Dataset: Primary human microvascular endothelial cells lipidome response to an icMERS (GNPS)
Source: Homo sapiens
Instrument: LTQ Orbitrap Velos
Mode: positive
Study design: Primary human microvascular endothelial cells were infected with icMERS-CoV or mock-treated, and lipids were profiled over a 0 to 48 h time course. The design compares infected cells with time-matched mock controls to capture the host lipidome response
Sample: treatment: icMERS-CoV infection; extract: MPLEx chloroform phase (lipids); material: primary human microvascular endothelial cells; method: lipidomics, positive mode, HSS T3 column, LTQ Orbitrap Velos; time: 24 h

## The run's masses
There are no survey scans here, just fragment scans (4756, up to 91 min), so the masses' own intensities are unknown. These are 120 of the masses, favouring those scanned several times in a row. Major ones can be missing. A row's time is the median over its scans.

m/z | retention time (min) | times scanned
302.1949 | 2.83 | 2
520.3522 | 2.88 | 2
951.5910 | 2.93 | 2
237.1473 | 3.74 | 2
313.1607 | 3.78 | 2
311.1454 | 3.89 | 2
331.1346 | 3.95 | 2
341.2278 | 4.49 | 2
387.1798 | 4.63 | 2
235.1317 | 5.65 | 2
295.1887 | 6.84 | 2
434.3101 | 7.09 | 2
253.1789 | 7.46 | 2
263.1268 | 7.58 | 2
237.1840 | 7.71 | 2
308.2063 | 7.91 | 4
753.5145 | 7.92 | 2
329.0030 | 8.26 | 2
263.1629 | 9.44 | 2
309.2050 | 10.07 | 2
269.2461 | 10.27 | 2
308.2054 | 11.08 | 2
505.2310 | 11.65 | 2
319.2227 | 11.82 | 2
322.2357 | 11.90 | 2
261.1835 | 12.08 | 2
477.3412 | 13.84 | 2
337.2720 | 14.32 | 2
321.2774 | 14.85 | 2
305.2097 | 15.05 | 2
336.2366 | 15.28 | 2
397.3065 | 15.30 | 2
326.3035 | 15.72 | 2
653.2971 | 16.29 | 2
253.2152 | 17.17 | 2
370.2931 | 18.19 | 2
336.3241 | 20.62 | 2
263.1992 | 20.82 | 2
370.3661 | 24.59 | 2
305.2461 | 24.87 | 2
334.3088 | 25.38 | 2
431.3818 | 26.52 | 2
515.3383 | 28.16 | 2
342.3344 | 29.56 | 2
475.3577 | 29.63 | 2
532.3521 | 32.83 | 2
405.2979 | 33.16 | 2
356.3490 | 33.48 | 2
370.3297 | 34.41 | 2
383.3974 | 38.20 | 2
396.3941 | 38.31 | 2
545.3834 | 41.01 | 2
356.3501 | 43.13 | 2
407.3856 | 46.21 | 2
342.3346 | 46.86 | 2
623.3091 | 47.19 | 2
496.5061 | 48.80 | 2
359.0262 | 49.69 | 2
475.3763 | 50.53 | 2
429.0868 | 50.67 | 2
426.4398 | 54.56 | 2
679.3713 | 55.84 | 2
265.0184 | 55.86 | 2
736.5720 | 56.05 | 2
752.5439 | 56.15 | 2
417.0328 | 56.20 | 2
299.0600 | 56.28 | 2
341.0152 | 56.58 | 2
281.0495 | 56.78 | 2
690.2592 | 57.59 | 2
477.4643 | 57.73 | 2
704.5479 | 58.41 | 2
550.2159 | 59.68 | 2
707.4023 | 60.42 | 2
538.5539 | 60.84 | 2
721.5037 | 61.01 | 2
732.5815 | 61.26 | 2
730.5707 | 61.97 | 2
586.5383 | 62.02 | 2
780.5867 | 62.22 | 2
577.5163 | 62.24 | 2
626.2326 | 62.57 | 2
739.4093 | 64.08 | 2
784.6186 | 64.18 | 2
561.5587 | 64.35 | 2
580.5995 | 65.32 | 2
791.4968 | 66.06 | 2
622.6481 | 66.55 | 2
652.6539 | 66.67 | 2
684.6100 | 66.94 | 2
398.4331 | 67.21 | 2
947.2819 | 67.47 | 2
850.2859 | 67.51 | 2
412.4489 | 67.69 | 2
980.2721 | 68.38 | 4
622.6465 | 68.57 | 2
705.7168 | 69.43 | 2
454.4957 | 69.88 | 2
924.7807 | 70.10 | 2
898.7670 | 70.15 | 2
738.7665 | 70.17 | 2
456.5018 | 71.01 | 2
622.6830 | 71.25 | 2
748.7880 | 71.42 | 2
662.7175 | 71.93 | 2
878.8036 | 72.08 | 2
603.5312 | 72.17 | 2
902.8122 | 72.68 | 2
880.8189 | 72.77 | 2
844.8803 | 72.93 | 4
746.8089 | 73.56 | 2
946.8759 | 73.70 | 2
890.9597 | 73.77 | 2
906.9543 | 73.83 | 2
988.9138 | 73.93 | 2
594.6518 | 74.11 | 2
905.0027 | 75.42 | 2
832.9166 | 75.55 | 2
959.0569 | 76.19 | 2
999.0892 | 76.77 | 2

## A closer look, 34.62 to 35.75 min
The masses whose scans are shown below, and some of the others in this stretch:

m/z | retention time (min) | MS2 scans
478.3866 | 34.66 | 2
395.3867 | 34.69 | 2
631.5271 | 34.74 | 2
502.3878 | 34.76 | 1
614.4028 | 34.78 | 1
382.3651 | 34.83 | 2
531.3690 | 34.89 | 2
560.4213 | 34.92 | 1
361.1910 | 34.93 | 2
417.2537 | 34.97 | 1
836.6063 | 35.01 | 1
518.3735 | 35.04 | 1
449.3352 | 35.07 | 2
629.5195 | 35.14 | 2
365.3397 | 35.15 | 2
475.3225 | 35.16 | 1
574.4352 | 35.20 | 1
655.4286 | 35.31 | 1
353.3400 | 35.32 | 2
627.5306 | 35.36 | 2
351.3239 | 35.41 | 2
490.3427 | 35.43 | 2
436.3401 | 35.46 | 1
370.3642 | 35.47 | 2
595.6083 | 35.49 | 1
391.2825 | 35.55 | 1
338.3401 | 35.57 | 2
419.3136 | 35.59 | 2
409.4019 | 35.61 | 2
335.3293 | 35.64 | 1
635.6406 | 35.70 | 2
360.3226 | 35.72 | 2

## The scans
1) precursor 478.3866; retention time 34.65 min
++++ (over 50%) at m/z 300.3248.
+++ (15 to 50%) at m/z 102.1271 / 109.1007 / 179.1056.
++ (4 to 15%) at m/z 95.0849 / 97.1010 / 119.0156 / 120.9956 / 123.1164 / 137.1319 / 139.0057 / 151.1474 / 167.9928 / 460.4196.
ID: Best ion formula, uncertain: C29H52NO4+.
Assigned peaks:
  300.3248 C19H42NO+
  179.1056 C11H15O2+
  151.1474 C11H19+
  137.1319 C10H17+
  123.1164 C9H15+
  109.1007 C8H13+
  102.1271 C6H16N+
  97.1010 C7H13+
  95.0849 C7H11+

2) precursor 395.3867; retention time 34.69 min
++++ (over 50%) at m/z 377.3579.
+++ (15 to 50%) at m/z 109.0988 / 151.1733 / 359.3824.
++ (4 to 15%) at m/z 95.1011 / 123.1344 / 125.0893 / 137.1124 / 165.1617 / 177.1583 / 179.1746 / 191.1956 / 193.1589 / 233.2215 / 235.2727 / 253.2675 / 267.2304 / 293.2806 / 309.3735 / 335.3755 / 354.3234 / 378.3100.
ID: Ion formula C26H51O2+; adduct and structure open. This scan alone may not settle the call. Much of the strong signal is not assigned to this ion.

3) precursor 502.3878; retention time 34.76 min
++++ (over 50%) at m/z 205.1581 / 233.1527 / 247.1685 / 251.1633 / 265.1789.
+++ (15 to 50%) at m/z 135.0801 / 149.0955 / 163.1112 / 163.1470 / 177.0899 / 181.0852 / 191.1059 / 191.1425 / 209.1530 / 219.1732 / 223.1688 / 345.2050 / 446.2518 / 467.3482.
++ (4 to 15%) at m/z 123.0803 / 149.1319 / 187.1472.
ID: Ranked ion formulas (unconfirmed): C31H52NO4+, score 0.74. If C31H52NO4+: fragments: 345.2050 C21H29O4+, 265.1789 C16H25O3+, 251.1633 C15H23O3+, 247.1685 C16H23O2+, 233.1527 C15H21O2+, 223.1688 C14H23O2+, 219.1732 C15H23O+, 209.1530 C13H21O2+, 205.1581 C14H21O+, 191.1425 C13H19O+, 191.1059 C12H15O2+, 187.1472 C14H19+, 181.0852 C10H13O3+, 177.0899 C11H13O2+, 163.1470 C12H19+, 163.1112 C11H15O+, 149.1319 C11H17+, 149.0955 C10H13O+, 135.0801 C9H11O+, 123.0803 C8H11O+. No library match.

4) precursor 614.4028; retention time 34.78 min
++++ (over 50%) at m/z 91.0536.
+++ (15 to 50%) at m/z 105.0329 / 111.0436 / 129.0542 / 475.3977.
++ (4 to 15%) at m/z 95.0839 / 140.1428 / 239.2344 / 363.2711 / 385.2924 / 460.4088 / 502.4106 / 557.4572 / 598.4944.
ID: Best ion formula, uncertain: C36H56NO7+.
Assigned peaks:
  385.2924 C22H41O5+
  129.0542 C6H9O3+
  111.0436 C6H7O2+
  105.0329 C7H5O+
  91.0536 C7H7+
Chance of each structure for C36H52O7 [M+NH4]+:
  CC(C)CCCCCCCCCCCCC(=O)OCC(O)C1OC(c2ccccc2)OC2COC(c3ccccc3)OC21: 0.07
  CCCCCCCCCCCCCCCC(=O)OCC(O)C1OC(c2ccccc2)OC2COC(c3ccccc3)OC21: 0.05
  none of these: 0.88

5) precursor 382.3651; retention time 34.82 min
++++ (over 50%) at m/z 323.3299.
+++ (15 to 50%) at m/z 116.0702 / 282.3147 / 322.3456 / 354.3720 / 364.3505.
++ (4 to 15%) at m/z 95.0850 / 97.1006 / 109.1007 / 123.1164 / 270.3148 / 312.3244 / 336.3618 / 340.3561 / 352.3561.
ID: Ion C24H48NO2+, likely [M+H]+ of C24H47NO2; structure open.
Assigned peaks:
  354.3720 C23H48NO+
  352.3561 C23H46NO+
  340.3561 C22H46NO+
  336.3618 C23H46N+
  323.3299 C22H43O+
  322.3456 C22H44N+
  312.3244 C20H42NO+
  282.3147 C19H40N+
  270.3148 C18H40N+
  123.1164 C9H15+
  116.0702 C5H10NO2+
  109.1007 C8H13+
  97.1006 C7H13+
  95.0850 C7H11+

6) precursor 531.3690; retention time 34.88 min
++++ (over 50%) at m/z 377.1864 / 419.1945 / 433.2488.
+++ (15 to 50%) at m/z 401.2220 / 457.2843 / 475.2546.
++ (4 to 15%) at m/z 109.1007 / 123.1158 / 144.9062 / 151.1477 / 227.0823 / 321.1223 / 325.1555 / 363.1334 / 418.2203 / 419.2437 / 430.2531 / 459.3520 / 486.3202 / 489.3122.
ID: Small ions: 123.1158 C9H15+, 109.1007 C8H13+. No confident formula. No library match.

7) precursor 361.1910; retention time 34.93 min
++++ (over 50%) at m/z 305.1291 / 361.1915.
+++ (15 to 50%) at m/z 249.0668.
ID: Best ion formula, uncertain: C21H30O3P+.
Assigned peaks:
  361.1915 C21H30O3P+ (precursor)
  305.1291 C17H22O3P+
  249.0668 C13H14O3P+
Chance of each structure for C21H29O3P [M+H]+:
  CC(C)(C)c1ccc(OP(C)(=O)Oc2ccc(C(C)(C)C)cc2)cc1: 0.13
  CC(C)(C)c1ccccc1OP(C)(=O)Oc1ccccc1C(C)(C)C (in silico): 0.03
  none of these: 0.84

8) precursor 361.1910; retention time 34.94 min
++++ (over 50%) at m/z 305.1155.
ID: Best ion formula, uncertain: C21H30O3P+. This scan alone may not settle the call. Much of the strong signal is not assigned to this ion.

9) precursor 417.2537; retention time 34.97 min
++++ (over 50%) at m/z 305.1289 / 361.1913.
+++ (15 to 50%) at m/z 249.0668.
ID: Precursor loses C4H8 to 361.1913. Ranked ion formulas (unconfirmed): C25H38O3P+, score 0.28; C26H38ClO2+, score 0.09. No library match.

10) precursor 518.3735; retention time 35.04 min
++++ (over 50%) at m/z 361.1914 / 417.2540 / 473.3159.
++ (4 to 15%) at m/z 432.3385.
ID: Precursor loses C2H7N to 473.3159. Ranked ion formulas (unconfirmed): C31H53NO3P+, score 0.25. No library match.

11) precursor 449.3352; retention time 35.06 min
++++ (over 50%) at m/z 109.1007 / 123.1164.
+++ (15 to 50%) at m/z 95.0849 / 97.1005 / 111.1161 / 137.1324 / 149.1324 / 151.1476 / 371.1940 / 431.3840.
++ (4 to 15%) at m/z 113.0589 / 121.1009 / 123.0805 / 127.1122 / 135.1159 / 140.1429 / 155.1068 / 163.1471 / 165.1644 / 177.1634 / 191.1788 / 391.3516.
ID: Small ions: 163.1471 C12H19+, 151.1476 C11H19+, 149.1324 C11H17+, 140.1429 C9H18N+, 137.1324 C10H17+, 135.1159 C10H15+, 123.1164 C9H15+, 123.0805 C8H11O+, 121.1009 C9H13+, 111.1161 C8H15+, 109.1007 C8H13+, 97.1005 C7H13+, 95.0849 C7H11+. No confident formula. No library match.

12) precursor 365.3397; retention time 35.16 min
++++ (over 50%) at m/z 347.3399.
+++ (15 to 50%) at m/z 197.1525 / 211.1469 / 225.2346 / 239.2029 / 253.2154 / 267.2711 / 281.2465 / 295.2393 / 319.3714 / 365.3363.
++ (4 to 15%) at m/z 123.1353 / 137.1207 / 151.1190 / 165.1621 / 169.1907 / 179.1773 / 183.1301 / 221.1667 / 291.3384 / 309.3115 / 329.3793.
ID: Ion formula C24H45O2+; adduct and structure open. This scan alone may not settle the call. Much of the strong signal is not assigned to this ion.

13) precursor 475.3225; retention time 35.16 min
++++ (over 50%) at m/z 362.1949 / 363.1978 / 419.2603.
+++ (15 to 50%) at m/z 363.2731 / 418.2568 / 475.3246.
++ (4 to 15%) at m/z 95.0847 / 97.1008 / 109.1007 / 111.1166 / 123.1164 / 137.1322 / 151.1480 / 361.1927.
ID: Precursor loses C4H8 to 419.2603. Small ions: 151.1480 C11H19+, 137.1322 C10H17+, 123.1164 C9H15+, 109.1007 C8H13+. No confident formula. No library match.

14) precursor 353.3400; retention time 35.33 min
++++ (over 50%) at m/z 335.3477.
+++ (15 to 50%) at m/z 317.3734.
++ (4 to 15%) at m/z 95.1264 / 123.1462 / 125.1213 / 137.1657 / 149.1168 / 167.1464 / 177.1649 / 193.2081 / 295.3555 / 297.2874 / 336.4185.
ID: Ion formula C23H45O2+; adduct and structure open. This scan alone may not settle the call. Much of the strong signal is not assigned to this ion.

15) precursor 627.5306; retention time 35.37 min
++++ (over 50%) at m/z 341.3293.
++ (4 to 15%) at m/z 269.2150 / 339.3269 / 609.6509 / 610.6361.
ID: Ion formula C41H71O4+; adduct and structure open. This scan alone may not settle the call. Much of the strong signal is not assigned to this ion.

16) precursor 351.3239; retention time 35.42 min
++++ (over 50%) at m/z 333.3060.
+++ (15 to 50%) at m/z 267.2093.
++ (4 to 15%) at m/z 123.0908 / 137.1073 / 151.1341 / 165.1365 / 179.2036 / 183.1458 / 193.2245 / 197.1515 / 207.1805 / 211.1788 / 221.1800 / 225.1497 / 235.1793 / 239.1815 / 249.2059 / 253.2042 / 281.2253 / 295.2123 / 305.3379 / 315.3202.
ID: Ion formula C23H43O2+; adduct and structure open. This scan alone may not settle the call. Much of the strong signal is not assigned to this ion.

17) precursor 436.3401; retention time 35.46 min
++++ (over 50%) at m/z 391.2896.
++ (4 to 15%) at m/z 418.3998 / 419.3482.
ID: Best ion formula, uncertain: C26H46NO4+. This scan alone may not settle the call. Much of the strong signal is not assigned to this ion.

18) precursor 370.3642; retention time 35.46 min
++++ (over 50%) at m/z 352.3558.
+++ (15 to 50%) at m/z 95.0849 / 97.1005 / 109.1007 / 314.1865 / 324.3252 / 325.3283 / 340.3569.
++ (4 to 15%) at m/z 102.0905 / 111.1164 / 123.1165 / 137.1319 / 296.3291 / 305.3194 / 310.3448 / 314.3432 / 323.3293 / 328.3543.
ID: Small ions: 137.1319 C10H17+, 123.1165 C9H15+, 111.1164 C8H15+, 109.1007 C8H13+, 97.1005 C7H13+, 95.0849 C7H11+. No confident formula. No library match.

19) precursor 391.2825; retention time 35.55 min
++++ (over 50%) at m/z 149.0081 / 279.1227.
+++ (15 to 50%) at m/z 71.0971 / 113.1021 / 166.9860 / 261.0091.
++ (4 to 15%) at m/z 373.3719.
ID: Best ion formula, uncertain: C24H39O4+. This scan alone may not settle the call. Much of the strong signal is not assigned to this ion.

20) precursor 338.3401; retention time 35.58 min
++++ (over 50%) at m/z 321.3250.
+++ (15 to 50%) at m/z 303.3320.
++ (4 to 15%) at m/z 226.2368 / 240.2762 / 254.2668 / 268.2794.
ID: Ion formula C22H44NO+; adduct and structure open. This scan alone may not settle the call. Much of the strong signal is not assigned to this ion.

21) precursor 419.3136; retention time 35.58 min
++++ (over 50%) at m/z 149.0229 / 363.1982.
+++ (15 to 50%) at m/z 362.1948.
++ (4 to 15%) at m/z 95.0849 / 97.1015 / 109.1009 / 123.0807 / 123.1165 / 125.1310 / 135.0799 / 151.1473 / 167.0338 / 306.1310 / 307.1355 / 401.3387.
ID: Ion C26H43O4+, likely [M+H]+ of C26H42O4; structure open.

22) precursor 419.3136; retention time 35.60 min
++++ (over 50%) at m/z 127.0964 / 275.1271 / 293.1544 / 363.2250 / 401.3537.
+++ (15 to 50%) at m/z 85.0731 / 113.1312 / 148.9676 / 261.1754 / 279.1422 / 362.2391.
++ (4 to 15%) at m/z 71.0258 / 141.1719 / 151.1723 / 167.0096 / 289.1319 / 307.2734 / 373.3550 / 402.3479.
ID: Best ion formula, uncertain: C26H43O4+. This scan alone may not settle the call. Much of the strong signal is not assigned to this ion.

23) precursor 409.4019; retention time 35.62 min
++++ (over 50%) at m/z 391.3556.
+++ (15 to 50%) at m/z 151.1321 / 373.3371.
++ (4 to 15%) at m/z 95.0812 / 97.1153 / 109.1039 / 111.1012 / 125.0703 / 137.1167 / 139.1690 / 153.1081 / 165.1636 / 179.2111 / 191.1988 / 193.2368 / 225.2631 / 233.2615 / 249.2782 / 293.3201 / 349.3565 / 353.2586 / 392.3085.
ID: Ion formula C27H53O2+; adduct and structure open. This scan alone may not settle the call. Much of the strong signal is not assigned to this ion.

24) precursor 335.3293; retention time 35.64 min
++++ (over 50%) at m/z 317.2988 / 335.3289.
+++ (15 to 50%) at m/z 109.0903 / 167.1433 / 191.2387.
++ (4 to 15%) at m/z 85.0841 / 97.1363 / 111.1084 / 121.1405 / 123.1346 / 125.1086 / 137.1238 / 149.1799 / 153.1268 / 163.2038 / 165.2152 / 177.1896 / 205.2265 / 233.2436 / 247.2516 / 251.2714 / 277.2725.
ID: Ion formula C23H43O+; adduct and structure open. This scan alone may not settle the call.

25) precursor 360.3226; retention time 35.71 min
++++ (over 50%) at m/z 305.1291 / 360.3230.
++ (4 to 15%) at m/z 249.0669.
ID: Ion formula C22H43NNaO+; adduct and structure open. This ion alone may not settle the call.

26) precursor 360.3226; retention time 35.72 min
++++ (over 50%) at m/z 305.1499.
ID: Ion formula C22H43NNaO+; adduct and structure open. This ion alone may not settle the call. Much of the strong signal is not assigned to this ion.

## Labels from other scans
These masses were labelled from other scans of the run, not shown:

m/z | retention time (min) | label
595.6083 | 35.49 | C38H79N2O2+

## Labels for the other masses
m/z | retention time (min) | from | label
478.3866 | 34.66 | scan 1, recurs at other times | tentatively C29H52NO4+ (perhaps background, or a peak's tail)
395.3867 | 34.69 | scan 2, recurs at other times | probably C26H51O2+ (the spectrum may be mixed) (perhaps background, or a peak's tail)
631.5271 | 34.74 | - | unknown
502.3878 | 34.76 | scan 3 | unknown
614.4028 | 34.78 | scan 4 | tentatively C36H56NO7+
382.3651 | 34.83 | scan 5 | probably C24H47NO2 [M+H]+
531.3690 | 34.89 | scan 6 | unknown
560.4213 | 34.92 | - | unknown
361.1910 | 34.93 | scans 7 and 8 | tentatively C21H30O3P+
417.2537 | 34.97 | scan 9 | unknown
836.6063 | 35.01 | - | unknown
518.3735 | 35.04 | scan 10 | unknown
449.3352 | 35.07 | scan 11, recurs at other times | unknown (perhaps background, or a peak's tail)
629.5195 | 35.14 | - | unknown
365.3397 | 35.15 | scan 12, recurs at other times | probably C24H45O2+ (the spectrum may be mixed) (perhaps background, or a peak's tail)
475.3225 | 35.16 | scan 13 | unknown
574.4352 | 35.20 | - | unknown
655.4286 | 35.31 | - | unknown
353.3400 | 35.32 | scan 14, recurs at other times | probably C23H45O2+ (the spectrum may be mixed) (perhaps background, or a peak's tail)
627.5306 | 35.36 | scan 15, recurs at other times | probably C41H71O4+ (the spectrum may be mixed) (perhaps background, or a peak's tail)
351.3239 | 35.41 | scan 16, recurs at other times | probably C23H43O2+ (the spectrum may be mixed) (perhaps background, or a peak's tail)
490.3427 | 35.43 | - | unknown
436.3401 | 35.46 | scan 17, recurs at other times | tentatively C26H46NO4+ (the spectrum may be mixed) (perhaps background, or a peak's tail)
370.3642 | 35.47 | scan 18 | unknown
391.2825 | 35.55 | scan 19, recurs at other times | tentatively C24H39O4+ (the spectrum may be mixed) (perhaps background, or a peak's tail)
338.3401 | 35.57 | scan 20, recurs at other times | probably C22H44NO+ (the spectrum may be mixed) (perhaps background, or a peak's tail)
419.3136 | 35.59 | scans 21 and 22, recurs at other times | probably C26H42O4 [M+H]+ (perhaps background, or a peak's tail)
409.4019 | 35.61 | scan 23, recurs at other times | probably C27H53O2+ (the spectrum may be mixed) (perhaps background, or a peak's tail)
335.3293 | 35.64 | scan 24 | probably C23H43O+
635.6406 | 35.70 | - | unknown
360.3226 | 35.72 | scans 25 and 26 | probably C22H43NNaO+